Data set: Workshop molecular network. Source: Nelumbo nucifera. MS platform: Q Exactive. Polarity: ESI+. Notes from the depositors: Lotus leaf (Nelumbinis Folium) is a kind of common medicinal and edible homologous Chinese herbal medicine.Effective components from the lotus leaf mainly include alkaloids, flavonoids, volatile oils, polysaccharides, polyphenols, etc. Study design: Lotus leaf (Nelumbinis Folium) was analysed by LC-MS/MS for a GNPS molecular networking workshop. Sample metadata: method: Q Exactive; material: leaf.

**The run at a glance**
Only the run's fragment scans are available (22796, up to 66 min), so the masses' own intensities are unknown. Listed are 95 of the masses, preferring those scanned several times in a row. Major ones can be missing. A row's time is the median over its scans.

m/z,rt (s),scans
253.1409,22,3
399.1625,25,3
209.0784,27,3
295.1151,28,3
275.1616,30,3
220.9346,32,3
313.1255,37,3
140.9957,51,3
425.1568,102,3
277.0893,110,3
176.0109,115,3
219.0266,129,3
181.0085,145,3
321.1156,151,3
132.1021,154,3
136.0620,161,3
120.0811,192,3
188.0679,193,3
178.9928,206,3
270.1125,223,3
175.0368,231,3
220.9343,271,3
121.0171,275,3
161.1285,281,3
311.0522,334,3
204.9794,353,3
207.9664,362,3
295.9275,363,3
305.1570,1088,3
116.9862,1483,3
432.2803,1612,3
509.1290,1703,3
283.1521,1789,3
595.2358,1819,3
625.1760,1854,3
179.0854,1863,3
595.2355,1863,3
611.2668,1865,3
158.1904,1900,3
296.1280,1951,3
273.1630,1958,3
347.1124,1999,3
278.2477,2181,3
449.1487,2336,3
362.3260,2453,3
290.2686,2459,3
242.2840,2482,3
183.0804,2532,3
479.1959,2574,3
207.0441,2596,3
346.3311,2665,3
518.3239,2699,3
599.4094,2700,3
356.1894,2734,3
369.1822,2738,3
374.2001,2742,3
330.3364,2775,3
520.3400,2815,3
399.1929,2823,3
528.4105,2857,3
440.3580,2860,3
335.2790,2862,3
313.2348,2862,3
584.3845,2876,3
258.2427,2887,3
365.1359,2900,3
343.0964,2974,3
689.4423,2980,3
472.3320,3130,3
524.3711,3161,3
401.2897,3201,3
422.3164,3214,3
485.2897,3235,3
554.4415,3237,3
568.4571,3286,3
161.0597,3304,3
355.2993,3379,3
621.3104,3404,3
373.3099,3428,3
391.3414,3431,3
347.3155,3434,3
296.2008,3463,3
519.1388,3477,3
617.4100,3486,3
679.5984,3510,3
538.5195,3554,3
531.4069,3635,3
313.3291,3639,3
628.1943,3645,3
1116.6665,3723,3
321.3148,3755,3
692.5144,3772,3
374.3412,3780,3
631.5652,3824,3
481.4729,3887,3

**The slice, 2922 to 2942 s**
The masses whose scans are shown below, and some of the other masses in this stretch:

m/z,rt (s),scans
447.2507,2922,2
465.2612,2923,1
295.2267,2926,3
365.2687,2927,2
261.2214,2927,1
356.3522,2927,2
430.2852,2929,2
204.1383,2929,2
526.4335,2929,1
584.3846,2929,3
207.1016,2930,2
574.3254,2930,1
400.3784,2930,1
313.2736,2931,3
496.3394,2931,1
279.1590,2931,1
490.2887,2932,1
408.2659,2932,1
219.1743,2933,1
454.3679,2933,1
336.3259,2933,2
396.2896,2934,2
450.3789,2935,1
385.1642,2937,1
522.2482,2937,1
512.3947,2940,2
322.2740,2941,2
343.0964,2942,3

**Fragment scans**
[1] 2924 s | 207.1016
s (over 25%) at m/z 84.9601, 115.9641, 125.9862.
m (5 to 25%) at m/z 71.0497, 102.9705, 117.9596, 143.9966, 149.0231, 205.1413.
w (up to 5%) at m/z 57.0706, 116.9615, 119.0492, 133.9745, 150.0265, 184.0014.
Likely calcium adduct ion: CaC6H19N2O3+.

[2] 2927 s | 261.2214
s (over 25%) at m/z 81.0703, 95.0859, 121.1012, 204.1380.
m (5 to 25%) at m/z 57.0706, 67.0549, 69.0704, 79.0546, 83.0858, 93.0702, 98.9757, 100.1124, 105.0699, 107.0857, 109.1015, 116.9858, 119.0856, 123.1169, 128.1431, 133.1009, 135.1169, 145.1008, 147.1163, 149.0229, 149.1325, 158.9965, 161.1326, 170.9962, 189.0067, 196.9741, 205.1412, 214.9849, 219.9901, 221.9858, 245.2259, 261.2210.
The ion is C18H29O+.
Peak assignments:
- m/z 57.0706 C4H9+
- m/z 67.0549 C5H7+
- m/z 69.0704 C5H9+
- m/z 79.0546 C6H7+
- m/z 81.0703 C6H9+
- m/z 83.0858 C6H11+
- m/z 93.0702 C7H9+
- m/z 95.0859 C7H11+
- m/z 105.0699 C8H9+
- m/z 107.0857 C8H11+
- m/z 109.1015 C8H13+
- m/z 119.0856 C9H11+
- m/z 121.1012 C9H13+
- m/z 123.1169 C9H15+
- m/z 133.1009 C10H13+
- m/z 135.1169 C10H15+
- m/z 145.1008 C11H13+
- m/z 147.1163 C11H15+
- m/z 149.1325 C11H17+
- m/z 161.1326 C12H17+
- m/z 261.2210 C18H29O+ precursor

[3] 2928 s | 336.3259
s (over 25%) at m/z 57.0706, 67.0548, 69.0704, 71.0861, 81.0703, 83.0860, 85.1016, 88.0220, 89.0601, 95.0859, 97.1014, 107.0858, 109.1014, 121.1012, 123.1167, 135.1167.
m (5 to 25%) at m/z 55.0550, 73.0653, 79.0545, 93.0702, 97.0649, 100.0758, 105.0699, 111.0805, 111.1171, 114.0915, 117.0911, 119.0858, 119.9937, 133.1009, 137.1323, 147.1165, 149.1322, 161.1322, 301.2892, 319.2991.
The ion is C22H42NO+.
Peak assignments:
- m/z 55.0550 C4H7+
- m/z 57.0706 C4H9+
- m/z 67.0548 C5H7+
- m/z 69.0704 C5H9+
- m/z 71.0861 C5H11+
- m/z 73.0653 C4H9O+
- m/z 79.0545 C6H7+
- m/z 81.0703 C6H9+
- m/z 83.0860 C6H11+
- m/z 85.1016 C6H13+
- m/z 93.0702 C7H9+
- m/z 95.0859 C7H11+
- m/z 97.0649 C6H9O+
- m/z 97.1014 C7H13+
- m/z 100.0758 C5H10NO+
- m/z 105.0699 C8H9+
- m/z 107.0858 C8H11+
- m/z 109.1014 C8H13+
- m/z 111.0805 C7H11O+
- m/z 111.1171 C8H15+
- m/z 114.0915 C6H12NO+
- m/z 119.0858 C9H11+
- m/z 121.1012 C9H13+
- m/z 123.1167 C9H15+
- m/z 133.1009 C10H13+
- m/z 135.1167 C10H15+
- m/z 137.1323 C10H17+
- m/z 147.1165 C11H15+
- m/z 149.1322 C11H17+
- m/z 161.1322 C12H17+
- m/z 301.2892 C22H37+ loss of H2O + NH3
- m/z 319.2991 C22H39O+ loss of NH3

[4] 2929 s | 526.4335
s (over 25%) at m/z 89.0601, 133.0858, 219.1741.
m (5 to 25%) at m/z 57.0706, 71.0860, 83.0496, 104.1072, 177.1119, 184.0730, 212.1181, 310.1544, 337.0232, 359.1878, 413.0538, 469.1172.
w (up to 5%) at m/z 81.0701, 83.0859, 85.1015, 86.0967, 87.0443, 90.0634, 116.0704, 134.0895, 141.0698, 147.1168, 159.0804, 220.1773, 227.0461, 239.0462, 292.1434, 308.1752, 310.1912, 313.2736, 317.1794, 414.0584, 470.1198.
Best ion formula, uncertain: C27H60NO8+.
Peak assignments:
- m/z 57.0706 C4H9+
- m/z 71.0860 C5H11+
- m/z 83.0496 C5H7O+
- m/z 141.0698 C11H9+
- m/z 219.1741 C15H23O+
Candidates for C27H56O8 [M+NH4]+, with the chance of each:
- CCCCCCCCCCCCCOCCOCCOCCOCCOCCOCCOCCO, p=0.44
- CC(C)CCCCCCCCCCOCCOCCOCCOCCOCCOCCOCCO, p=0.03
- none of these, p=0.53

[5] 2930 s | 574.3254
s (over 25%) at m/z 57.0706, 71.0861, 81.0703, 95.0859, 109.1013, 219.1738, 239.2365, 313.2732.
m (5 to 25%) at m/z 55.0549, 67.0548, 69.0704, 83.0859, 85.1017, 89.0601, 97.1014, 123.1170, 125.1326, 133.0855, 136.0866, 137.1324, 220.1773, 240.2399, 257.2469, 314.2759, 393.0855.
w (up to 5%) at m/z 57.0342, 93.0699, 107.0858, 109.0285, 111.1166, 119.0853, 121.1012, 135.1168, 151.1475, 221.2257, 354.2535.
A weak lead: SQMG 16:0, C25H48O11S, [M+NH4]+.
Peak assignments:
- m/z 55.0549 C4H7+
- m/z 57.0342 C3H5O+
- m/z 57.0706 C4H9+
- m/z 67.0548 C5H7+
- m/z 69.0704 C5H9+
- m/z 71.0861 C5H11+
- m/z 81.0703 C6H9+
- m/z 83.0859 C6H11+
- m/z 85.1017 C6H13+
- m/z 89.0601 C4H9O2+
- m/z 93.0699 C7H9+
- m/z 95.0859 C7H11+
- m/z 97.1014 C7H13+
- m/z 109.1013 C8H13+
- m/z 111.1166 C8H15+
- m/z 121.1012 C9H13+
- m/z 123.1170 C9H15+
- m/z 125.1326 C9H17+
- m/z 133.0855 C6H13O3+
- m/z 135.1168 C10H15+
- m/z 137.1324 C10H17+
- m/z 151.1475 C11H19+
- m/z 219.1738 C15H23O+
- m/z 239.2365 C16H31O+
- m/z 257.2469 C16H33O2+
- m/z 313.2732 C19H37O3+

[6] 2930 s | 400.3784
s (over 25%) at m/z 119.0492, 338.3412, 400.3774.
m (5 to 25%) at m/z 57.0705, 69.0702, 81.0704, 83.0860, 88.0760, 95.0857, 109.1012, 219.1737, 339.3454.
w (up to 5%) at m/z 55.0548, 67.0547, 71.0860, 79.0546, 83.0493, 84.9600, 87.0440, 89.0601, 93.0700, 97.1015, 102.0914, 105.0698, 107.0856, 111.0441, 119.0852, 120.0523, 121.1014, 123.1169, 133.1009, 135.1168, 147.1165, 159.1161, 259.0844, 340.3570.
Best ion formula, uncertain: C24H50NO3+.
Peak assignments:
- m/z 55.0548 C4H7+
- m/z 57.0705 C4H9+
- m/z 67.0547 C5H7+
- m/z 69.0702 C5H9+
- m/z 71.0860 C5H11+
- m/z 79.0546 C6H7+
- m/z 81.0704 C6H9+
- m/z 83.0493 C5H7O+
- m/z 83.0860 C6H11+
- m/z 87.0440 C4H7O2+
- m/z 93.0700 C7H9+
- m/z 95.0857 C7H11+
- m/z 97.1015 C7H13+
- m/z 105.0698 C8H9+
- m/z 107.0856 C8H11+
- m/z 109.1012 C8H13+
- m/z 111.0441 C6H7O2+
- m/z 119.0852 C9H11+
- m/z 121.1014 C9H13+
- m/z 123.1169 C9H15+
- m/z 133.1009 C10H13+
- m/z 135.1168 C10H15+
- m/z 147.1165 C11H15+
- m/z 159.1161 C12H15+
- m/z 219.1737 C15H23O+
- m/z 338.3412 C22H44NO+ loss of C2H6O2
- m/z 340.3570 C22H46NO+ loss of C2H4O2
- m/z 400.3774 C24H50NO3+ precursor

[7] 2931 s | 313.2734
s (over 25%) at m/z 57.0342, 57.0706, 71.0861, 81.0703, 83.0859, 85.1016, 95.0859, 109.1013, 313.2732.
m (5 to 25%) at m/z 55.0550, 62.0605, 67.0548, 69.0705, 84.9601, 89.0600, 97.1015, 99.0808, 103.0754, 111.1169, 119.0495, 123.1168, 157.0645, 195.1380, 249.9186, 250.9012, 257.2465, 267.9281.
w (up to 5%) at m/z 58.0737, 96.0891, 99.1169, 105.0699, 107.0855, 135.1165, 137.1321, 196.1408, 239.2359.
[M+H-H2O]+ of MG 16:0, C19H38O4.
Peak assignments:
- m/z 55.0550 C4H7+
- m/z 57.0342 C3H5O+
- m/z 57.0706 C4H9+
- m/z 67.0548 C5H7+
- m/z 69.0705 C5H9+
- m/z 71.0861 C5H11+
- m/z 81.0703 C6H9+
- m/z 83.0859 C6H11+
- m/z 85.1016 C6H13+
- m/z 95.0859 C7H11+
- m/z 97.1015 C7H13+
- m/z 99.0808 C6H11O+
- m/z 103.0754 C5H11O2+
- m/z 105.0699 C8H9+
- m/z 107.0855 C8H11+
- m/z 109.1013 C8H13+
- m/z 111.1169 C8H15+
- m/z 123.1168 C9H15+
- m/z 313.2732 C19H37O3+ precursor

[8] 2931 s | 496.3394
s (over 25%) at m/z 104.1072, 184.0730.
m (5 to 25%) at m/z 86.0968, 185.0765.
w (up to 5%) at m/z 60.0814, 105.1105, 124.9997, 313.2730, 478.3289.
Lipid: LPC 16:0 (C24H50NO7P, [M+H]+).
Peak assignments:
- m/z 60.0814 C3H10N+
- m/z 86.0968 C5H12N+
- m/z 104.1072 C5H14NO+
- m/z 184.0730 C5H15NO4P+

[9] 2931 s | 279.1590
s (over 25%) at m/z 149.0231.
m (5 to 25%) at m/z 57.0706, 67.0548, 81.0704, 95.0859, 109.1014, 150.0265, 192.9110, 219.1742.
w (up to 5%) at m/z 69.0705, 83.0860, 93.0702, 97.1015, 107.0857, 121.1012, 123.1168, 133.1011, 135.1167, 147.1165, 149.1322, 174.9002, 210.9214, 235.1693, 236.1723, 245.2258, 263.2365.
Ion C16H23O4+, likely [M+H]+ of C16H22O4; structure open. Class: Benzene and substituted derivatives.
Peak assignments:
- m/z 57.0706 C4H9+
- m/z 67.0548 C5H7+
- m/z 81.0704 C6H9+
- m/z 95.0859 C7H11+
- m/z 109.1014 C8H13+
- m/z 121.1012 C9H13+
- m/z 149.0231 C8H5O3+

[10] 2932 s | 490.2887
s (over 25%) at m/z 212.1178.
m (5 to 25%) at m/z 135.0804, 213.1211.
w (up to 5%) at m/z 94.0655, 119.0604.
Small ions: 135.0804 C9H11O+. Tentative formulas, best first: C24H41N3NaO6+, score 0.26.

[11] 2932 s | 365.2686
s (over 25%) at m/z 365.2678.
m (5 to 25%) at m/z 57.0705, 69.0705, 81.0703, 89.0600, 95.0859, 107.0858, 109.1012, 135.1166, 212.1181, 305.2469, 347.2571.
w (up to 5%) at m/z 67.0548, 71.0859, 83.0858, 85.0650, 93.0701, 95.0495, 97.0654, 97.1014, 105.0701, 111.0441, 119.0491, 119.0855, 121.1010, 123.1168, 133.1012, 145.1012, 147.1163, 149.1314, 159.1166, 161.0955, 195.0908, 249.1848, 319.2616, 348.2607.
Ion C22H37O4+, likely [M+H]+ of C22H36O4; structure open.
Peak assignments:
- m/z 57.0705 C4H9+
- m/z 67.0548 C5H7+
- m/z 69.0705 C5H9+
- m/z 71.0859 C5H11+
- m/z 81.0703 C6H9+
- m/z 83.0858 C6H11+
- m/z 85.0650 C5H9O+
- m/z 93.0701 C7H9+
- m/z 95.0495 C6H7O+
- m/z 95.0859 C7H11+
- m/z 97.0654 C6H9O+
- m/z 97.1014 C7H13+
- m/z 105.0701 C8H9+
- m/z 107.0858 C8H11+
- m/z 109.1012 C8H13+
- m/z 111.0441 C6H7O2+
- m/z 119.0491 C8H7O+
- m/z 119.0855 C9H11+
- m/z 121.1010 C9H13+
- m/z 123.1168 C9H15+
- m/z 133.1012 C10H13+
- m/z 135.1166 C10H15+
- m/z 145.1012 C11H13+
- m/z 147.1163 C11H15+
- m/z 159.1166 C12H15+
- m/z 161.0955 C11H13O+
- m/z 249.1848 C16H25O2+
- m/z 305.2469 C20H33O2+ loss of C2H4O2
- m/z 365.2678 C22H37O4+ precursor

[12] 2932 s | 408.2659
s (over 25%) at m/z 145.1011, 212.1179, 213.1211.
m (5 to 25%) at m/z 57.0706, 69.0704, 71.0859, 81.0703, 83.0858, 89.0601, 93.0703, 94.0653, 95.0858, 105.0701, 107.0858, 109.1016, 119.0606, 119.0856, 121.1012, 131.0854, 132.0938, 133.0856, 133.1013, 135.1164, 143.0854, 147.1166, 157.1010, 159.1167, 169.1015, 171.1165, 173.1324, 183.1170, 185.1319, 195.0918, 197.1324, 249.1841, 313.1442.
Small ions: 173.1324 C13H17+, 169.1015 C13H13+, 159.1167 C12H15+, 157.1010 C12H13+, 147.1166 C11H15+, 145.1011 C11H13+, 143.0854 C11H11+, 133.1013 C10H13+, 133.0856 C6H13O3+, 131.0854 C10H11+, 121.1012 C9H13+, 119.0856 C9H11+, 119.0606 C7H7N2+, 109.1016 C8H13+, 107.0858 C8H11+, 105.0701 C8H9+, 95.0858 C7H11+, 94.0653 C6H8N+, 93.0703 C7H9+, 89.0601 C4H9O2+, 83.0858 C6H11+, 81.0703 C6H9+, 71.0859 C5H11+, 69.0704 C5H9+. Possible markers: 89.0601 (polyethylene glycol unit).

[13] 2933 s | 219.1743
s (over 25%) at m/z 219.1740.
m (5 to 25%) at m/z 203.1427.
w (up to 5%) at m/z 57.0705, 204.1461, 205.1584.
Ion C15H23O+, likely [M+H]+ of C15H22O; structure open.
Peak assignments:
- m/z 57.0705 C4H9+
- m/z 203.1427 C14H19O+ loss of CH4
- m/z 205.1584 C14H21O+ loss of CH2
- m/z 219.1740 C15H23O+ precursor
Candidates, with the chance of each:
- 3,5-Di-tert-butylbenzaldehyde, CC(C)(C)c1cc(C=O)cc(C(C)(C)C)c1 as [M+H]+, p=0.05
- 2,2,3,4,5,6,7-heptamethyl-4H-1-benzofuran, CC1=C2OC(C)(C)C(C)=C2C(C)C(C)=C1C as [M+H]+, p=0.04
- 3,5-Di-tert-butyl-4-hydroxybenzyl alcohol, CC(C)(C)c1cc(CO)cc(C(C)(C)C)c1O as [M+H-H2O]+, p=0.04
- none of these, p=0.87

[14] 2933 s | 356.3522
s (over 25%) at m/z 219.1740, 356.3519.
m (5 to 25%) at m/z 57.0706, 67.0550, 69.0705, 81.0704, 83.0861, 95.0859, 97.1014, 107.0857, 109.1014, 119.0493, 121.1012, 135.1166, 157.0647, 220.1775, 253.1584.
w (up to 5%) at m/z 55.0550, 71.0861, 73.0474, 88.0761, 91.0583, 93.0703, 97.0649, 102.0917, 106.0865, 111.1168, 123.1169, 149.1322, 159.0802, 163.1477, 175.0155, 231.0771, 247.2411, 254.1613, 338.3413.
Ion C22H46NO2+, likely [M+NH4]+ of C22H42O2; structure open.
Peak assignments:
- m/z 55.0550 C4H7+
- m/z 57.0706 C4H9+
- m/z 67.0550 C5H7+
- m/z 69.0705 C5H9+
- m/z 71.0861 C5H11+
- m/z 81.0704 C6H9+
- m/z 83.0861 C6H11+
- m/z 93.0703 C7H9+
- m/z 95.0859 C7H11+
- m/z 97.0649 C6H9O+
- m/z 97.1014 C7H13+
- m/z 107.0857 C8H11+
- m/z 109.1014 C8H13+
- m/z 111.1168 C8H15+
- m/z 121.1012 C9H13+
- m/z 123.1169 C9H15+
- m/z 135.1166 C10H15+
- m/z 149.1322 C11H17+
- m/z 163.1477 C12H19+
- m/z 338.3413 C22H44NO+ loss of H2O
- m/z 356.3519 C22H46NO2+ precursor

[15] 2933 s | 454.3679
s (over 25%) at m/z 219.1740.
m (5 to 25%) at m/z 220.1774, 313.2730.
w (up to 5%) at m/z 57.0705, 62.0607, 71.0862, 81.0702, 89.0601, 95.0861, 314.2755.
Tentative formulas, best first: C30H48NO2+, score 0.70.

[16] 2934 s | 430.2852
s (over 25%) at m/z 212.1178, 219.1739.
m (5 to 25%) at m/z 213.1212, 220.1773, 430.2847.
Best ion formula, uncertain: C28H36N3O+.
Peak assignments:
- m/z 212.1178 C13H14N3+
- m/z 219.1739 C15H23O+
- m/z 430.2847 C28H36N3O+ precursor
Candidates for C28H35N3O [M+H]+, with the chance of each:
- CC(C)(C)c1cc(CNC(=Nc2ccccc2)Nc2ccccc2)cc(C(C)(C)C)c1O (in silico), p=0.13
- none of these, p=0.87

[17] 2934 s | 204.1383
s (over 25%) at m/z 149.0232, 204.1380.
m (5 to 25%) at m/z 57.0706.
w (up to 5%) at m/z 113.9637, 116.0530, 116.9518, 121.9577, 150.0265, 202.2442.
Best ion formula, uncertain: C13H18NO+.

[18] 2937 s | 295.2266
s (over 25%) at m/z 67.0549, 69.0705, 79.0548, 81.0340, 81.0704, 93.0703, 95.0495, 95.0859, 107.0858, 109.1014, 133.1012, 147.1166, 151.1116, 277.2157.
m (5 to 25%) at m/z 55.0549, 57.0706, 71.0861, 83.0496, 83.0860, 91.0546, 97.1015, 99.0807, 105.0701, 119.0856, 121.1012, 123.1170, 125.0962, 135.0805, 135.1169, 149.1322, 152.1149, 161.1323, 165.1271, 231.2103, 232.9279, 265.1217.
Ion C18H31O3+, likely [M+H]+ of C18H30O3; structure open. Class: Fatty Acyls.
Peak assignments:
- m/z 55.0549 C4H7+
- m/z 57.0706 C4H9+
- m/z 67.0549 C5H7+
- m/z 69.0705 C5H9+
- m/z 71.0861 C5H11+
- m/z 79.0548 C6H7+
- m/z 81.0340 C5H5O+
- m/z 81.0704 C6H9+
- m/z 83.0496 C5H7O+
- m/z 83.0860 C6H11+
- m/z 91.0546 C7H7+
- m/z 93.0703 C7H9+
- m/z 95.0495 C6H7O+
- m/z 95.0859 C7H11+
- m/z 97.1015 C7H13+
- m/z 99.0807 C6H11O+
- m/z 105.0701 C8H9+
- m/z 107.0858 C8H11+
- m/z 109.1014 C8H13+
- m/z 119.0856 C9H11+
- m/z 121.1012 C9H13+
- m/z 123.1170 C9H15+
- m/z 125.0962 C8H13O+
- m/z 133.1012 C10H13+
- m/z 135.0805 C9H11O+
- m/z 135.1169 C10H15+
- m/z 147.1166 C11H15+
- m/z 149.1322 C11H17+
- m/z 151.1116 C10H15O+
- m/z 161.1323 C12H17+
- m/z 165.1271 C11H17O+
- m/z 231.2103 C17H27+ loss of CH2O2 + H2O
- m/z 277.2157 C18H29O2+ loss of H2O

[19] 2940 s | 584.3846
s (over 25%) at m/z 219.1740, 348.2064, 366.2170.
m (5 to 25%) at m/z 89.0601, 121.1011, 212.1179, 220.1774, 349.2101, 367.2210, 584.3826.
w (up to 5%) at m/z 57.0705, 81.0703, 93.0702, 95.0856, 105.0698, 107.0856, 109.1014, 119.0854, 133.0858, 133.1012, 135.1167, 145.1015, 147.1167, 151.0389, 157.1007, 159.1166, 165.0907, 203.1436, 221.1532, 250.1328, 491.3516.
Small ions: 121.1011 C9H13+, 89.0601 C4H9O2+.

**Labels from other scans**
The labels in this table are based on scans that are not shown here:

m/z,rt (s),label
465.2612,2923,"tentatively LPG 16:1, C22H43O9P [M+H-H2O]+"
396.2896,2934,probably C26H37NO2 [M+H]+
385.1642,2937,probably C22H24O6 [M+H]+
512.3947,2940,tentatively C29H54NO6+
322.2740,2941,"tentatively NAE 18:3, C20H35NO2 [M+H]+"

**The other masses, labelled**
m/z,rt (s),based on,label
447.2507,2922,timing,probably [M+H-2H2O]+ of the molecule that gives 465.2612 (tentatively LPG 16:1)
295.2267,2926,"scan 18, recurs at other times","probably C18H30O3 [M+H]+ (perhaps background, or a peak's tail)"
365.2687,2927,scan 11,probably C22H36O4 [M+H]+
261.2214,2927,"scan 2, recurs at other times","C18H29O+ (perhaps background, or a peak's tail)"
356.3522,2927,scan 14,probably C22H42O2 [M+NH4]+
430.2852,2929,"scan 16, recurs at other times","tentatively C28H36N3O+ (perhaps background, or a peak's tail)"
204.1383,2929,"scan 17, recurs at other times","tentatively C13H18NO+ (perhaps background, or a peak's tail)"
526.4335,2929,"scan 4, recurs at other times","tentatively C27H60NO8+ (perhaps background, or a peak's tail)"
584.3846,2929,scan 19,not assigned
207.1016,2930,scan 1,probably a calcium adduct ion
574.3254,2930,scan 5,"tentatively SQMG 16:0, C25H48O11S [M+NH4]+"
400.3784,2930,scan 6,tentatively C24H50NO3+
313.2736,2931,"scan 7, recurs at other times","MG 16:0, C19H38O4 [M+H-H2O]+ (perhaps background, or a peak's tail)"
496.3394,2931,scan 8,"LPC 16:0, C24H50NO7P [M+H]+"
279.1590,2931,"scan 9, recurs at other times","probably C16H22O4 [M+H]+ (perhaps background, or a peak's tail)"
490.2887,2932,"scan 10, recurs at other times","not assigned (perhaps background, or a peak's tail)"
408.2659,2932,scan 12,not assigned
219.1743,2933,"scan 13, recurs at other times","probably C15H22O [M+H]+ (perhaps background, or a peak's tail)"
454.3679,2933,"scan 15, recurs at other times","not assigned (perhaps background, or a peak's tail)"
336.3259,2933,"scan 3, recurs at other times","C22H42NO+ (perhaps background, or a peak's tail)"
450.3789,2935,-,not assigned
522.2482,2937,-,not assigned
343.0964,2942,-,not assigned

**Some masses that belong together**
- At 2923 s, 2 masses probably come from one molecule, tentatively LPG 16:1 (C22H43O9P): 465.2612 [M+H-H2O]+ and 447.2507 [M+H-2H2O]+.